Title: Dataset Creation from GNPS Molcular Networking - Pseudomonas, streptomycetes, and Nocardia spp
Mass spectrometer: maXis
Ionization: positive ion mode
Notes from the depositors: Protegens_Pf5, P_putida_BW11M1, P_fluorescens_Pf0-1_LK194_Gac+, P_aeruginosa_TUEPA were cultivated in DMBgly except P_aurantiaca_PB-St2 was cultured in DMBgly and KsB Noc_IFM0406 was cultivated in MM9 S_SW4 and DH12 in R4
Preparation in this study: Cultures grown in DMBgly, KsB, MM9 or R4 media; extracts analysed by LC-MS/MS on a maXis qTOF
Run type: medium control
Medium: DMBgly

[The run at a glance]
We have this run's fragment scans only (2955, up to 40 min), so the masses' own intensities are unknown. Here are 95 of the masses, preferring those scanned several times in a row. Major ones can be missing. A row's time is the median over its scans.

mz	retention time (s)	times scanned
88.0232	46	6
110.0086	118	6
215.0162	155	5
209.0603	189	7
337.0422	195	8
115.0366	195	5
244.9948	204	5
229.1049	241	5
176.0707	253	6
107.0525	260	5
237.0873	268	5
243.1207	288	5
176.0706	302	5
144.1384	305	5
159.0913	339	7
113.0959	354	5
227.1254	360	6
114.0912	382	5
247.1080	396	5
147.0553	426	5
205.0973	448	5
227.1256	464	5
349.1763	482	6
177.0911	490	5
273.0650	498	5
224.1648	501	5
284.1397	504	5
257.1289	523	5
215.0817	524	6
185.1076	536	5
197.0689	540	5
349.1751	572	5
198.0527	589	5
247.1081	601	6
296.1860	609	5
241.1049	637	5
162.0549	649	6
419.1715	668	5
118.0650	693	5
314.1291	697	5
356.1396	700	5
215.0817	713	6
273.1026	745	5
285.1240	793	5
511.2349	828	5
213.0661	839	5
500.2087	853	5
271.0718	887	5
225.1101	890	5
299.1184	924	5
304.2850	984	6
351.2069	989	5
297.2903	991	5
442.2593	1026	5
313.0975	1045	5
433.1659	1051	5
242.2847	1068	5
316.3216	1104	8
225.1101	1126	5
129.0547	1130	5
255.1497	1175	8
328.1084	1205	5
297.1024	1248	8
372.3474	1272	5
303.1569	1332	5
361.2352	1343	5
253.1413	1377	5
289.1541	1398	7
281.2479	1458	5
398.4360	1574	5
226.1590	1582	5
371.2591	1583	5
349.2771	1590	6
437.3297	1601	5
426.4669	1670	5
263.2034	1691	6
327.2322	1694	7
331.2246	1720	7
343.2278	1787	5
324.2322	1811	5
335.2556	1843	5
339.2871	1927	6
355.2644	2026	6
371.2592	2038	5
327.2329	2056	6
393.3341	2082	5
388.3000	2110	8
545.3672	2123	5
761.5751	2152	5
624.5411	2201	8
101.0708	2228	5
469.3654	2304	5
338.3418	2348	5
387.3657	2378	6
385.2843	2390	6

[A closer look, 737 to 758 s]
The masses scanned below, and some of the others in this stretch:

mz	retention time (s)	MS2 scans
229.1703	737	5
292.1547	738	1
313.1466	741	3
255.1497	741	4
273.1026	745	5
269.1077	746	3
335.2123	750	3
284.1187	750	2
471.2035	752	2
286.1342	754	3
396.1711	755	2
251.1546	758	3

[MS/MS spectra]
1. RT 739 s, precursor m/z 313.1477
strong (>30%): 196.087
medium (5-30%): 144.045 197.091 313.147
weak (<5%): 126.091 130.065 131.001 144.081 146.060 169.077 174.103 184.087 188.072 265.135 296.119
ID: Formula candidates: C17H21N4S+ 0.77. The first would be C17H20N4S as [M+H]+. Under C17H21N4S+: assigned product ions: 196.087 C12H10N3+, 130.065 C9H8N+.

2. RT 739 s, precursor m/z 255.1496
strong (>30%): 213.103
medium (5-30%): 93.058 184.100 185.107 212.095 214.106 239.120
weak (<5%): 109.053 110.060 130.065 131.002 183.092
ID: Ion formula C16H19N2O+; adduct and structure open.
Fragment ions: 93.058: C6H7N+•; 185.107: C12H13N2+; 212.095: C13H12N2O+•; 213.103: C13H13N2O+; 239.120: C15H15N2O+

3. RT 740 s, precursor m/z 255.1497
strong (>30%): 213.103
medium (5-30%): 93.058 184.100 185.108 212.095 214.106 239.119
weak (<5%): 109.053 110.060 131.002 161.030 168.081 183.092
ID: Ion formula C16H19N2O+; adduct and structure open.
Fragment ions: 93.058: C6H7N+•; 110.060: C6H8NO+; 184.100: C12H12N2+•; 185.108: C12H13N2+; 212.095: C13H12N2O+•; 213.103: C13H13N2O+; 239.119: C15H15N2O+

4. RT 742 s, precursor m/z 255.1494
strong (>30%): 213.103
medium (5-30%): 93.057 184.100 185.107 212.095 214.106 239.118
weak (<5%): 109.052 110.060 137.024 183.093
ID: Ion formula C16H19N2O+; adduct and structure open.
Fragment ions: 93.057: C6H7N+•; 110.060: C6H8NO+; 185.107: C12H13N2+; 212.095: C13H12N2O+•; 213.103: C13H13N2O+; 239.118: C15H15N2O+

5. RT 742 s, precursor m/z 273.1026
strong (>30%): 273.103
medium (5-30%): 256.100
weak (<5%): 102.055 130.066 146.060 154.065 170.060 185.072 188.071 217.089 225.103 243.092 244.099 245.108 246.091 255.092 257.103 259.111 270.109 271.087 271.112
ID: Likely formula C18H12N2O ([M+H]+, ion C18H13N2O+).
Fragment ions: 130.066: C9H8N+; 146.060: C9H8NO+; 170.060: C11H8NO+; 185.072: C11H9N2O+; 243.092: C17H11N2+; 245.108: C17H13N2+; 246.091: C17H12NO+; 255.092: C18H11N2+; 256.100: C18H12N2+•; 273.103: C18H13N2O+ (precursor)
Ranked candidates for C18H12N2O [M+H]+: 5,7-dihydroindolo[2,3-b]carbazol-6-ol, Oc1c2[nH]c3ccccc3c2cc2c1[nH]c1ccccc12, p=0.34; 3-(quinolin-4-ylmethylidene)-1H-indol-2-one, O=C1Nc2ccccc2C1=Cc1ccnc2ccccc12, p=0.08; none of these, p=0.58

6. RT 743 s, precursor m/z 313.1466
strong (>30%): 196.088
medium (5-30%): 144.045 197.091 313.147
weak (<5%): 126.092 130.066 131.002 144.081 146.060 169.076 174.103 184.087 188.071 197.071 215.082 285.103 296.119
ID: Formula candidates: C10H26N4O3PS+ 0.17.

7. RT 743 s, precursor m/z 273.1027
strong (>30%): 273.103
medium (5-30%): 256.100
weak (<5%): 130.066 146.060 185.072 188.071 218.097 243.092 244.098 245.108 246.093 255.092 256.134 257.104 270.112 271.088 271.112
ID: Likely formula C18H12N2O ([M+H]+, ion C18H13N2O+).
Fragment ions: 130.066: C9H8N+; 146.060: C9H8NO+; 185.072: C11H9N2O+; 218.097: C16H12N+; 243.092: C17H11N2+; 245.108: C17H13N2+; 246.093: C17H12NO+; 255.092: C18H11N2+; 256.100: C18H12N2+•; 273.103: C18H13N2O+ (precursor)
Ranked candidates for C18H12N2O [M+H]+: 5,7-dihydroindolo[2,3-b]carbazol-6-ol, Oc1c2[nH]c3ccccc3c2cc2c1[nH]c1ccccc12, p=0.34; 3-(quinolin-4-ylmethylidene)-1H-indol-2-one, O=C1Nc2ccccc2C1=Cc1ccnc2ccccc12, p=0.08; none of these, p=0.58

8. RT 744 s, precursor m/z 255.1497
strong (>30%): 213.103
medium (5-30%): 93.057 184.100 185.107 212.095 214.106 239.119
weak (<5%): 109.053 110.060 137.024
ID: Ion formula C16H19N2O+; adduct and structure open.
Fragment ions: 93.057: C6H7N+•; 184.100: C12H12N2+•; 185.107: C12H13N2+; 212.095: C13H12N2O+•; 213.103: C13H13N2O+; 239.119: C15H15N2O+

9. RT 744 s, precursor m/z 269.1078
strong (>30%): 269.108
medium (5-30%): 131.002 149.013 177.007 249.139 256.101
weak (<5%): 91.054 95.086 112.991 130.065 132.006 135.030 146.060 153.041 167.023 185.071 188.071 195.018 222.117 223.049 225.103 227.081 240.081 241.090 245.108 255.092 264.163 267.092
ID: By mass alone: 130.065 C9H8N+.

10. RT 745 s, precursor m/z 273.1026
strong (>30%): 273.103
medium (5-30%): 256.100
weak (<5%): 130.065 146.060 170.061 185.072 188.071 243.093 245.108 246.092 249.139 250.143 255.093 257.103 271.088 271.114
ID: Likely formula C18H12N2O ([M+H]+, ion C18H13N2O+).
Fragment ions: 130.065: C9H8N+; 146.060: C9H8NO+; 170.061: C11H8NO+; 185.072: C11H9N2O+; 243.093: C17H11N2+; 245.108: C17H13N2+; 246.092: C17H12NO+; 255.093: C18H11N2+; 256.100: C18H12N2+•; 273.103: C18H13N2O+ (precursor)
Ranked candidates for C18H12N2O [M+H]+: 5,7-dihydroindolo[2,3-b]carbazol-6-ol, Oc1c2[nH]c3ccccc3c2cc2c1[nH]c1ccccc12, p=0.34; 3-(quinolin-4-ylmethylidene)-1H-indol-2-one, O=C1Nc2ccccc2C1=Cc1ccnc2ccccc12, p=0.08; none of these, p=0.58

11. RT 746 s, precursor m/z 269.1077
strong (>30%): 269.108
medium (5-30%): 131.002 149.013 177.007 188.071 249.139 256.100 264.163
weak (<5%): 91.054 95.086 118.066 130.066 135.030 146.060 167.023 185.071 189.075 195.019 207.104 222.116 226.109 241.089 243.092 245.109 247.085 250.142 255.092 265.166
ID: By mass alone: 135.030 C5H3N4O+, 130.066 C9H8N+, 118.066 C8H8N+, 91.054 C7H7+.

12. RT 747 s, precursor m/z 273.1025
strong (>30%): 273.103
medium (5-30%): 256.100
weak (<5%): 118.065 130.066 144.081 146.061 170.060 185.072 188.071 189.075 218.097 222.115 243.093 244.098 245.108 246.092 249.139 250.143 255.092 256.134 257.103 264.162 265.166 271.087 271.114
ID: Likely formula C18H12N2O ([M+H]+, ion C18H13N2O+).
Fragment ions: 118.065: C8H8N+; 130.066: C9H8N+; 146.061: C9H8NO+; 170.060: C11H8NO+; 185.072: C11H9N2O+; 218.097: C16H12N+; 243.093: C17H11N2+; 245.108: C17H13N2+; 246.092: C17H12NO+; 255.092: C18H11N2+; 256.100: C18H12N2+•; 273.103: C18H13N2O+ (precursor)
Ranked candidates for C18H12N2O [M+H]+: 5,7-dihydroindolo[2,3-b]carbazol-6-ol, Oc1c2[nH]c3ccccc3c2cc2c1[nH]c1ccccc12, p=0.33; 3-(quinolin-4-ylmethylidene)-1H-indol-2-one, O=C1Nc2ccccc2C1=Cc1ccnc2ccccc12, p=0.08; none of these, p=0.59

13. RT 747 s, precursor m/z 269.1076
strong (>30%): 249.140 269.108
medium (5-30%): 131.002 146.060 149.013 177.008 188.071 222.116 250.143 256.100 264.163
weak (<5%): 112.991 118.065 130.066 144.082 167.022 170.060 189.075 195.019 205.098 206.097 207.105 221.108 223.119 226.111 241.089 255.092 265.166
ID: By mass alone: 144.082 C10H10N+, 118.065 C8H8N+.

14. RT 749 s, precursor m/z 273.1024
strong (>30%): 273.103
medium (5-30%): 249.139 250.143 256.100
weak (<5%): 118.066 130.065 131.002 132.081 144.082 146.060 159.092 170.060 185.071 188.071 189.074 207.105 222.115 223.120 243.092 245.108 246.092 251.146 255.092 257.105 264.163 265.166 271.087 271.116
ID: Likely formula C18H12N2O ([M+H]+, ion C18H13N2O+).

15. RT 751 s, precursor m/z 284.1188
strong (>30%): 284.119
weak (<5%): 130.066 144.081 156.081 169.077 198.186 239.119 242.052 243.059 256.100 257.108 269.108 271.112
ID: Ion formula C19H14N3+; adduct and structure open. This scan alone may not settle the call.

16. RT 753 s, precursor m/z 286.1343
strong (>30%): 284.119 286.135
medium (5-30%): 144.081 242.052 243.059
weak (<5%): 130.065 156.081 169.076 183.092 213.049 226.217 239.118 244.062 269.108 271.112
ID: Likely formula C19H15N3 ([M+H]+, ion C19H16N3+).

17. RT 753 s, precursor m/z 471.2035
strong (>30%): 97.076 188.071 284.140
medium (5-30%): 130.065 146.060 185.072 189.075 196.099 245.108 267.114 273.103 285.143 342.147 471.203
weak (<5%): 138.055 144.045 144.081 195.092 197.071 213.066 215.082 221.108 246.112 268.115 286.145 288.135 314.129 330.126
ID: By mass alone: 130.065 C9H8N+, 97.076 C5H9N2+.

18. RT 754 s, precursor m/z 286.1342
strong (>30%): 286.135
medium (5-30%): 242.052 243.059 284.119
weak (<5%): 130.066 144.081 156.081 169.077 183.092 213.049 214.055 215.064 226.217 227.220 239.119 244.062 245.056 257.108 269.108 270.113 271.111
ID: Likely formula C19H15N3 ([M+H]+, ion C19H16N3+).

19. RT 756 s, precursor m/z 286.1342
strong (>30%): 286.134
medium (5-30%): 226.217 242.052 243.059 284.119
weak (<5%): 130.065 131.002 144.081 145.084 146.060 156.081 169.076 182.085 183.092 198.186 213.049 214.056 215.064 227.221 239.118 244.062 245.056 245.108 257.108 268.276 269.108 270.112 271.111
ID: Likely formula C19H15N3 ([M+H]+, ion C19H16N3+).

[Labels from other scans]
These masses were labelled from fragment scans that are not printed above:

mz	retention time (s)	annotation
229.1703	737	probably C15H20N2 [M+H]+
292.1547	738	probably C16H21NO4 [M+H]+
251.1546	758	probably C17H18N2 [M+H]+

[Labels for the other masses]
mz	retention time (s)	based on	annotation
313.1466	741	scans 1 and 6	unknown
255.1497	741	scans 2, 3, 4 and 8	C16H19N2O+
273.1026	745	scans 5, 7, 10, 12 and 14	probably C18H12N2O [M+H]+
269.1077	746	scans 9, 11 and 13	unknown
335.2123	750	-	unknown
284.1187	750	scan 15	probably C19H14N3+
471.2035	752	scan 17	unknown
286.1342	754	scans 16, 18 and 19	probably C19H15N3 [M+H]+
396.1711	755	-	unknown